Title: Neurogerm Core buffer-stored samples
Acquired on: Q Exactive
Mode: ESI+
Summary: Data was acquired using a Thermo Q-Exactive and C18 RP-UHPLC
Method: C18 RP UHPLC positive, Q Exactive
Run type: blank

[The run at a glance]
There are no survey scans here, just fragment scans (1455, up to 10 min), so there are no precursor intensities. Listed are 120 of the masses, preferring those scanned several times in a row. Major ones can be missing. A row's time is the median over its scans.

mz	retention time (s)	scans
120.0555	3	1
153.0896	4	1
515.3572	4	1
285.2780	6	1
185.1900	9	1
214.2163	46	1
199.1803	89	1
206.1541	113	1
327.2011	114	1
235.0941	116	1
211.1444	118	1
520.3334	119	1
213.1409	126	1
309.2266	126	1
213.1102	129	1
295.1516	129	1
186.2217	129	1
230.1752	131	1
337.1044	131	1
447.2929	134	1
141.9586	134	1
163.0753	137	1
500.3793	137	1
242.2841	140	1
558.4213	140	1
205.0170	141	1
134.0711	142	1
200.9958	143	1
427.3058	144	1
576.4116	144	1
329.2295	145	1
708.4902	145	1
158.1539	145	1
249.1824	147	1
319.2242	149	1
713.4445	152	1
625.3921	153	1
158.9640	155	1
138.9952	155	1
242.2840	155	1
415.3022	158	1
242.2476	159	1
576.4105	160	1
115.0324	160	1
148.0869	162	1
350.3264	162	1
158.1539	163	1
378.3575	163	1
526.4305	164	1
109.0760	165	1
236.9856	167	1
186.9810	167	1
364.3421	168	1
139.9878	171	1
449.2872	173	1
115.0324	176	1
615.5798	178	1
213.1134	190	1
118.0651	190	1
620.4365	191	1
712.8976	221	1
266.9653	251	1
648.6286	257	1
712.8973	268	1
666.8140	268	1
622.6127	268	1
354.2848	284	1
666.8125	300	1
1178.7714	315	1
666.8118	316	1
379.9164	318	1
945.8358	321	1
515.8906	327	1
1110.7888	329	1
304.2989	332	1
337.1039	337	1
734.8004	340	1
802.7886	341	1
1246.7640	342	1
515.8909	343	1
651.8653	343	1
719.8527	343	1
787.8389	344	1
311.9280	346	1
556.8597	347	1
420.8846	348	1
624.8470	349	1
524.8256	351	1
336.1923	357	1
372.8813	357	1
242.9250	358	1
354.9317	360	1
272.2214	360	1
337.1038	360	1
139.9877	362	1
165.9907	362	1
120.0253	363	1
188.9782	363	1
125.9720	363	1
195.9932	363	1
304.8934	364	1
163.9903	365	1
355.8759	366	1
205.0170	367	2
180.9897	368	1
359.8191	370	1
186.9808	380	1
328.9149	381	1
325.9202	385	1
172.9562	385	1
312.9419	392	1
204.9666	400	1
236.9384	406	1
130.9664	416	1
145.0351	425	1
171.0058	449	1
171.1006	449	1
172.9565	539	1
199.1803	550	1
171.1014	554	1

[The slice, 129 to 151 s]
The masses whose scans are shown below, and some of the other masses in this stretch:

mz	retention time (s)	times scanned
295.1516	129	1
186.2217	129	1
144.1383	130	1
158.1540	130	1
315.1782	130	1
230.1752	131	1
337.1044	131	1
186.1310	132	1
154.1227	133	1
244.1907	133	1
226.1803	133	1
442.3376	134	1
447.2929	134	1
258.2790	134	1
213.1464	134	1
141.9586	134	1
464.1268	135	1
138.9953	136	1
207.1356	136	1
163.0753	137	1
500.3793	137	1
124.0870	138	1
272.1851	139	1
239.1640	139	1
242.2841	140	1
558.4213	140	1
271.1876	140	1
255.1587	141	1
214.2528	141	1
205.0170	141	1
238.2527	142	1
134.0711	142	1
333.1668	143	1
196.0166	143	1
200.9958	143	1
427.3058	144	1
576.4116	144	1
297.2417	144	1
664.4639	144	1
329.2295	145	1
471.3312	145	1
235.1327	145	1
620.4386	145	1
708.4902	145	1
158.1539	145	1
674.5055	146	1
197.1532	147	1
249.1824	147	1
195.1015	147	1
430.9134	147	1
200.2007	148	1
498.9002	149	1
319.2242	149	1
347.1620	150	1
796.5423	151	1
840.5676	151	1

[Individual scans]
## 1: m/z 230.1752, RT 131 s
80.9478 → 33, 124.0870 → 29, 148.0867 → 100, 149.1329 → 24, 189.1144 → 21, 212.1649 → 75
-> Likely formula C12H23NO3 ([M+H]+, ion C12H24NO3+).

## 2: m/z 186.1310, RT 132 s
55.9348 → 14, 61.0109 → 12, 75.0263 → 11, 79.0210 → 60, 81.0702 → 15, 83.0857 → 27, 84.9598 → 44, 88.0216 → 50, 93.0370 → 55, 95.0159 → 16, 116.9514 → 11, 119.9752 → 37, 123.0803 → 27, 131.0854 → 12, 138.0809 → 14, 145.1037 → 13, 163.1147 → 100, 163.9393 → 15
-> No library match. Formula: undetermined.

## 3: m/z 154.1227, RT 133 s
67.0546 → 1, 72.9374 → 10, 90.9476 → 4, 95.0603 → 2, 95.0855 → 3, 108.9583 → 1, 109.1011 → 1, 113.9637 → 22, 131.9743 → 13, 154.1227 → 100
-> Ion formula C9H16NO+; adduct and structure open.

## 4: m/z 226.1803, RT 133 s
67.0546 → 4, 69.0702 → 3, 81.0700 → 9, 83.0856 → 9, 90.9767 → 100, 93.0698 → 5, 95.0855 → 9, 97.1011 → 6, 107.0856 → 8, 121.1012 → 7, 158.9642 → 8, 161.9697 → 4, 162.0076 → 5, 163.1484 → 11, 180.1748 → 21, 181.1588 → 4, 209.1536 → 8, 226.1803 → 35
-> Best ion formula, uncertain: C13H24NO2+. Some main peaks are unassigned, so the spectrum may be mixed.

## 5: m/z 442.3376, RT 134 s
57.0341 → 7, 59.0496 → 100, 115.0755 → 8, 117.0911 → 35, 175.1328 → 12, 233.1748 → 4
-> [M+NH4]+ of C21H44O8, probably PPG (7), CC(O)COC(C)COC(C)COC(C)COC(C)COC(C)COC(C)CO. Likely class: Organooxygen compounds.
Structure candidates for C21H44O8 [M+NH4]+, most likely first: PPG (7), CC(O)COC(C)COC(C)COC(C)COC(C)COC(C)COC(C)CO: 0.86; CC(O)COCC(C)OCC(C)OCC(C)OCC(C)OCC(C)OCC(C)O: 0.03; something else: 0.11
Assigned peaks: 57.0341: C3H5O+; 59.0496: C3H7O+; 115.0755: C6H11O2+; 117.0911: C6H13O2+; 175.1328: C9H19O3+; 233.1748: C12H25O4+

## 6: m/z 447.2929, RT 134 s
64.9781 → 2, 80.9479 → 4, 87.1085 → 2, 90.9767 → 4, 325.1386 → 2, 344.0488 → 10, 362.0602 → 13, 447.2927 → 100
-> Comes out with scan 5, and the two masses fit one molecule, C21H44O8, as [M+NH4]+ there and [M+Na]+ here. The ion is then C21H44NaO8+.

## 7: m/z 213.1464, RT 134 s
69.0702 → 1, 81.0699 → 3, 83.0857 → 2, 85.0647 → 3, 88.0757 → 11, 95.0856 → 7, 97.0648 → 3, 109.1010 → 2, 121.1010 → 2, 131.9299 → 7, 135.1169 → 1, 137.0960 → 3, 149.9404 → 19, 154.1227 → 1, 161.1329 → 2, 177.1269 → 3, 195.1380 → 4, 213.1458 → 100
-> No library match. Formula: undetermined.

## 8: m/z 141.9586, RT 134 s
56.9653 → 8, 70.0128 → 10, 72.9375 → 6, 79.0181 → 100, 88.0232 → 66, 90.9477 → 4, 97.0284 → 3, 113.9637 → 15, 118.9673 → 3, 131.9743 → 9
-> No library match. Formula: undetermined. Neutral losses: CO to 113.9637.

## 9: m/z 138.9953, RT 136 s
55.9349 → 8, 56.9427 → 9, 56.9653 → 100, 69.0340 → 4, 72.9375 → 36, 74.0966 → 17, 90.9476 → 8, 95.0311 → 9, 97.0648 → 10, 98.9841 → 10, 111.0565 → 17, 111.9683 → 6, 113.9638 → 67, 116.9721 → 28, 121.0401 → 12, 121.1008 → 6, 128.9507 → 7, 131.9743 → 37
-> Reads as inorganic or metal-containing ion.

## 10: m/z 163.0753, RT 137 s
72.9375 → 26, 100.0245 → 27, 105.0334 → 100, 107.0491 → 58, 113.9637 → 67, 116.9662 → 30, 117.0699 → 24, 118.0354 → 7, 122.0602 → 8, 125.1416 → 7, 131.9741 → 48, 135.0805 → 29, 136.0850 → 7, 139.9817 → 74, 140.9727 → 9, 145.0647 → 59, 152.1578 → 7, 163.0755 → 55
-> Likely formula C10H10O2 ([M+H]+, ion C10H11O2+).

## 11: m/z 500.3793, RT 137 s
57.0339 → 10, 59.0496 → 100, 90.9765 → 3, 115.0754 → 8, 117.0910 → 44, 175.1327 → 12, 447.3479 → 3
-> [M+NH4]+ of C24H50O9, probably PPG (8), CC(O)COC(C)COC(C)COC(C)COC(C)COC(C)COC(C)COC(C)CO. Likely class: Organooxygen compounds.
Structure candidates for C24H50O9 [M+NH4]+, most likely first: PPG (8), CC(O)COC(C)COC(C)COC(C)COC(C)COC(C)COC(C)COC(C)CO: 0.72; CC(O)COC(C)COC(C)COC(C)COCC(C)OCC(C)OCC(C)OCC(C)O: 0.06; something else: 0.22
Assigned peaks: 57.0339: C3H5O+; 59.0496: C3H7O+; 115.0754: C6H11O2+; 117.0910: C6H13O2+; 175.1327: C9H19O3+

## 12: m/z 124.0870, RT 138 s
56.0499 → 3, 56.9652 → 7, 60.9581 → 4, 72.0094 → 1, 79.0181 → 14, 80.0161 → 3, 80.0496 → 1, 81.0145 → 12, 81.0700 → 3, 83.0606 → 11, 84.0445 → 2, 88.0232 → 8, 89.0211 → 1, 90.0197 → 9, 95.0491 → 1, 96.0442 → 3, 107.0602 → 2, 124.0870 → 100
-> Best ion formula, uncertain: C6H10N3+.

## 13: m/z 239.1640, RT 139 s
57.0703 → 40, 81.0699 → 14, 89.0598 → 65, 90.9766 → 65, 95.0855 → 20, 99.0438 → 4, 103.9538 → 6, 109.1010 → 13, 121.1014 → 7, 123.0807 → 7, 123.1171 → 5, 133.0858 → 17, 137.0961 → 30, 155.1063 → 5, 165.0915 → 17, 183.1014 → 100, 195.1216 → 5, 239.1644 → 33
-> Likely formula C14H22O3 ([M+H]+, ion C14H23O3+).
Assigned peaks: 57.0703: C4H9+; 81.0699: C6H9+; 95.0855: C7H11+; 99.0438: C5H7O2+; 109.1010: C8H13+; 121.1014: C9H13+; 123.0807: C8H11O+; 123.1171: C9H15+; 137.0961: C9H13O+; 155.1063: C9H15O2+ (C5H8O lost); 165.0915: C10H13O2+ (C4H10O lost); 183.1014: C10H15O3+ (C4H8 lost); 239.1644: precursor

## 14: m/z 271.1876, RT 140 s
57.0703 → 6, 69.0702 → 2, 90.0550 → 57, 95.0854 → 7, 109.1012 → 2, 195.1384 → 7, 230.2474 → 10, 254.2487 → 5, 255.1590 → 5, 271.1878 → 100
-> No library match. Formula: undetermined.

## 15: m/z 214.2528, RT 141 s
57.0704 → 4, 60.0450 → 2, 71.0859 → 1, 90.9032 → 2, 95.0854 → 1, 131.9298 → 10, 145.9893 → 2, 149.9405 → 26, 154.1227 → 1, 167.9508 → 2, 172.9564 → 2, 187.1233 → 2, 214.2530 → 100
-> Best ion formula, uncertain: C14H32N+.

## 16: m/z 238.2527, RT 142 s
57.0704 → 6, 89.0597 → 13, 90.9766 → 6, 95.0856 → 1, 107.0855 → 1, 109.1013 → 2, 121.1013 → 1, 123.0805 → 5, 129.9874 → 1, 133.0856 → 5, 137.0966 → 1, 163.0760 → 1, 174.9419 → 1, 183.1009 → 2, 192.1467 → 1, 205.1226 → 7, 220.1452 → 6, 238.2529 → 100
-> Best ion formula, uncertain: C16H32N+.

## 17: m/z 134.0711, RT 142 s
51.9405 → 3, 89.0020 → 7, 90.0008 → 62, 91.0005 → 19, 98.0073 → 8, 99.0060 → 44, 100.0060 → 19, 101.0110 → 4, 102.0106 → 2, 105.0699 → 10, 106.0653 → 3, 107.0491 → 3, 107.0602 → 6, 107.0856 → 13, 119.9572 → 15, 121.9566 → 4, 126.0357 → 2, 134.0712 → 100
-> Best ion formula, uncertain: C7H8N3+. The call may need more than this one scan. Some main peaks are unassigned, so the spectrum may be mixed.

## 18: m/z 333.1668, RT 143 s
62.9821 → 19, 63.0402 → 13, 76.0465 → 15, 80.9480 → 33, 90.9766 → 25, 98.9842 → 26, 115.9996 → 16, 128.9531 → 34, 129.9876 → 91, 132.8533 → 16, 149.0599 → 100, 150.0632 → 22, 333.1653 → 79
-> Best ion formula, uncertain: C17H26NaO5+.
Assigned peaks: 149.0599: C9H9O2+; 333.1653: precursor

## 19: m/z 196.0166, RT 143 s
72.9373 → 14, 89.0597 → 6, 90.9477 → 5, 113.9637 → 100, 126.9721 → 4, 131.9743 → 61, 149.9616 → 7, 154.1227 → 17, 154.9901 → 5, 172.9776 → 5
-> Reads as inorganic or metal-containing ion.

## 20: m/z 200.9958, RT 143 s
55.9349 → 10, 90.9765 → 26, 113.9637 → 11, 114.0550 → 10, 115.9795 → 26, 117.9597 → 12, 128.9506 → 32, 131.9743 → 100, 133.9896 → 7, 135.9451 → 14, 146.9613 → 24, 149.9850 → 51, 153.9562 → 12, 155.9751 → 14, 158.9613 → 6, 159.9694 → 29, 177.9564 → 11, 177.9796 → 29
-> Reads as inorganic or metal-containing ion.

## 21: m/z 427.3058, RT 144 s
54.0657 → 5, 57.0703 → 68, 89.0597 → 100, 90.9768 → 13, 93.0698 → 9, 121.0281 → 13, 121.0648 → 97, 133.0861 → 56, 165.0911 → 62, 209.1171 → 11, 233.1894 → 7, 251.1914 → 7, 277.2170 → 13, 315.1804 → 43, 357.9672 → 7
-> [M+H]+ of C24H42O6; a weak lead is CC(C)(C)CC(C)(C)c1ccc(OCCOCCOCCOCCOCCO)cc1 or something close to it. Likely class: Benzene and substituted derivatives.
Structure candidates for C24H42O6 [M+H]+, most likely first: CC(C)(C)CC(C)(C)c1ccc(OCCOCCOCCOCCOCCO)cc1: 0.39; something else: 0.61
Assigned peaks: 57.0703: C4H9+; 93.0698: C7H9+; 121.0281: C7H5O2+; 121.0648: C8H9O+; 165.0911: C10H13O2+; 209.1171: C12H17O3+; 233.1894: C16H25O+; 277.2170: C18H29O2+; 315.1804: C16H27O6+

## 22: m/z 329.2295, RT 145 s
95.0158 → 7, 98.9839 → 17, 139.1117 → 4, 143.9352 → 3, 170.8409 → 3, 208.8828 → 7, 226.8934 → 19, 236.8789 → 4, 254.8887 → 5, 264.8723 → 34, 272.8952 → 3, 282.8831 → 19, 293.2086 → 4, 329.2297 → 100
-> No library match. Formula: undetermined. Neutral losses: 2 H2O to 293.2086.

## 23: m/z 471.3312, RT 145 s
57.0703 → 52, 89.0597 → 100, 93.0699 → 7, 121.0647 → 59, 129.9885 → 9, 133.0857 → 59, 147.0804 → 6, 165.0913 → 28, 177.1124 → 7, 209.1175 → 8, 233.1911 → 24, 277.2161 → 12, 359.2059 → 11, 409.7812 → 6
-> [M+H]+ of C26H46O7; a weak lead is CC(C)(C)CC(C)(C)c1ccc(OCCOCCOCCOCCOCCOCCO)cc1 or something close to it. Likely class: Benzene and substituted derivatives.
Structure candidates for C26H46O7 [M+H]+, most likely first: CC(C)(C)CC(C)(C)c1ccc(OCCOCCOCCOCCOCCOCCO)cc1: 0.45; something else: 0.55
Assigned peaks: 57.0703: C4H9+; 93.0699: C7H9+; 121.0647: C8H9O+; 147.0804: C10H11O+; 165.0913: C10H13O2+; 209.1175: C12H17O3+; 233.1911: C16H25O+; 277.2161: C18H29O2+; 359.2059: C18H31O7+

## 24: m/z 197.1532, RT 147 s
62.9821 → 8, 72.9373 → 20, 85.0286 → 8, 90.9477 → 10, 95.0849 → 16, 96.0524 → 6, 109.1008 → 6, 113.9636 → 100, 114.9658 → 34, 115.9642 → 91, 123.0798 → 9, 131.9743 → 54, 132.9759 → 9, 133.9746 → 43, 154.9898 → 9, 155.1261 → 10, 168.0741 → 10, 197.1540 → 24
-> Reads as inorganic or metal-containing ion.

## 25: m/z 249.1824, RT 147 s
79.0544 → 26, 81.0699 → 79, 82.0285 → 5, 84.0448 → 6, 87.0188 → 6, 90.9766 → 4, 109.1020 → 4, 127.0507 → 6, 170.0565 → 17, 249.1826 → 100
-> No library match. Formula: undetermined.

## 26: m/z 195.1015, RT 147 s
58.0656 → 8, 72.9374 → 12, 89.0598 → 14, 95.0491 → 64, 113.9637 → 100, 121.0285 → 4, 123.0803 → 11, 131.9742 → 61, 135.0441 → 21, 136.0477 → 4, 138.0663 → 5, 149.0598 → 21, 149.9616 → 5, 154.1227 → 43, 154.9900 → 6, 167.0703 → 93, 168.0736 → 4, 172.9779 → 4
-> Likely formula C11H14O3 ([M+H]+, ion C11H15O3+). Likely class: Benzene and substituted derivatives.
Structure candidates for C11H14O3 [M+H]+, most likely first: Ethyl 4-ethoxybenzoate, CCOC(=O)c1ccc(OCC)cc1: 0.44; something else: 0.56
Assigned peaks: 95.0491: C6H7O+; 123.0803: C8H11O+ (C3H4O2 lost); 135.0441: C8H7O2+ (C3H8O lost); 149.0598: C9H9O2+ (C2H6O lost); 167.0703: C9H11O3+ (C2H4 lost)

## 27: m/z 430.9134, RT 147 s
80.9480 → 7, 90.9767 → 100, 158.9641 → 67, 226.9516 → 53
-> Reads as salt cluster ion.

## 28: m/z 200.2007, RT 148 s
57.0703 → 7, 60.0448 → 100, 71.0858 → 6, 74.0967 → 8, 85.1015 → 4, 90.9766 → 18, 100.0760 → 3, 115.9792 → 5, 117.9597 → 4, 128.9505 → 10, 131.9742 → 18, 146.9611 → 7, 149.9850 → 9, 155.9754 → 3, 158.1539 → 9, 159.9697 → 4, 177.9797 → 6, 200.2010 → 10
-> Likely formula C12H25NO ([M+H]+, ion C12H26NO+).
Assigned peaks: 57.0703: C4H9+; 60.0448: C2H6NO+; 71.0858: C5H11+; 74.0967: C4H12N+; 85.1015: C6H13+; 158.1539: C9H20NO+ (C3H6 lost); 200.2010: precursor

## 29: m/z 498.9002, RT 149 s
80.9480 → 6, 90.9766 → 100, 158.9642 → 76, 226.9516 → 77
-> Reads as salt cluster ion.

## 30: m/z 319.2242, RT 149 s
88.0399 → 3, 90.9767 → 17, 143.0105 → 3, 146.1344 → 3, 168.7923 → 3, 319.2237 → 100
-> Ion formula C18H32NaO3+; adduct and structure open. Another ion of the same compound would help confirm this.

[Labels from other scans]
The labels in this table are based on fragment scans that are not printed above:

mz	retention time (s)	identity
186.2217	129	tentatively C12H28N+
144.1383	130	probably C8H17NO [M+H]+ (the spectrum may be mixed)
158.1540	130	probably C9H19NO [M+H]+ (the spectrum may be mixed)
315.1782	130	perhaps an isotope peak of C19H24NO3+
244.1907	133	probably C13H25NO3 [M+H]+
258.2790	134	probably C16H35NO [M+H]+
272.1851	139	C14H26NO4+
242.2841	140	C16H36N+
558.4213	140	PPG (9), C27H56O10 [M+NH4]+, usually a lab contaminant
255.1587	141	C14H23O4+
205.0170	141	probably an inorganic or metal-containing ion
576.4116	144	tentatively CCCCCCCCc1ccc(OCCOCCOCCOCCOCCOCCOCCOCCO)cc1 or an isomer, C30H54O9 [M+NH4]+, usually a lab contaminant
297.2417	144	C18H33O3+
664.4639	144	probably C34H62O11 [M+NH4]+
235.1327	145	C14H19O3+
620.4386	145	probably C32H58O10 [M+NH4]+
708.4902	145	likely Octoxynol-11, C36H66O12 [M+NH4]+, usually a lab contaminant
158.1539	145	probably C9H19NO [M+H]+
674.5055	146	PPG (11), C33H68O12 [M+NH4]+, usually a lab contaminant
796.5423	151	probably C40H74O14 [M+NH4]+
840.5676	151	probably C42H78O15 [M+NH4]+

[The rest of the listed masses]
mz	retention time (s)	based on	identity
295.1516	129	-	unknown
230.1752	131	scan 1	probably C12H23NO3 [M+H]+
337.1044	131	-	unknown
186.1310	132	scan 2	unknown
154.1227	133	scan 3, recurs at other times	probably C9H16NO+ (perhaps background, or a peak's tail)
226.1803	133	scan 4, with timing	probably [M+H-H2O]+ of the molecule that gives 244.1907 (C13H25NO3)
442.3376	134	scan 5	likely PPG (7), C21H44O8 [M+NH4]+, usually a lab contaminant
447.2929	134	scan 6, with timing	probably [M+Na]+ of the molecule that gives 442.3376 (likely PPG (7)), usually a lab contaminant
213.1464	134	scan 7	unknown
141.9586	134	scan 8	unknown
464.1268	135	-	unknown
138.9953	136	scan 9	probably an inorganic or metal-containing ion
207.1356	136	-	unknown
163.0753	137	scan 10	probably C10H10O2 [M+H]+
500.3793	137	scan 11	likely PPG (8), C24H50O9 [M+NH4]+, usually a lab contaminant
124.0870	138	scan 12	tentatively C6H10N3+
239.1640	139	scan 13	probably C14H22O3 [M+H]+
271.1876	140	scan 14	unknown
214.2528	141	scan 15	tentatively C14H32N+
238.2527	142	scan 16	tentatively C16H32N+
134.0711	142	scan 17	tentatively C7H8N3+ (the spectrum may be mixed)
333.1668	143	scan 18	tentatively C17H26NaO5+
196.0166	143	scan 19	probably an inorganic or metal-containing ion
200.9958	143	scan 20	probably an inorganic or metal-containing ion
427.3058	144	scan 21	tentatively CC(C)(C)CC(C)(C)c1ccc(OCCOCCOCCOCCOCCO)cc1 or an isomer, C24H42O6 [M+H]+, usually a lab contaminant
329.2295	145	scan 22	unknown
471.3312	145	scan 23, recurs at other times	tentatively CC(C)(C)CC(C)(C)c1ccc(OCCOCCOCCOCCOCCOCCO)cc1 or an isomer, C26H46O7 [M+H]+, usually a lab contaminant (perhaps background, or a peak's tail)
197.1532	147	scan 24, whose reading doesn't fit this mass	unknown
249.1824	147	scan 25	unknown
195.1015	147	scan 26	probably C11H14O3 [M+H]+
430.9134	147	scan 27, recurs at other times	probably a salt cluster ion (perhaps background, or a peak's tail)
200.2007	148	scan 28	probably C12H25NO [M+H]+
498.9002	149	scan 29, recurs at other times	probably a salt cluster ion (perhaps background, or a peak's tail)
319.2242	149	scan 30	probably C18H32NaO3+
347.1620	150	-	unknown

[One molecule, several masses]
- At 133 s, 2 masses probably come from one molecule, C13H25NO3: 244.1907 [M+H]+ and 226.1803 [M+H-H2O]+.
- At 134 s, 2 masses probably come from one molecule, likely PPG (7) (C21H44O8), usually a lab contaminant: 442.3376 [M+NH4]+ and 447.2929 [M+Na]+.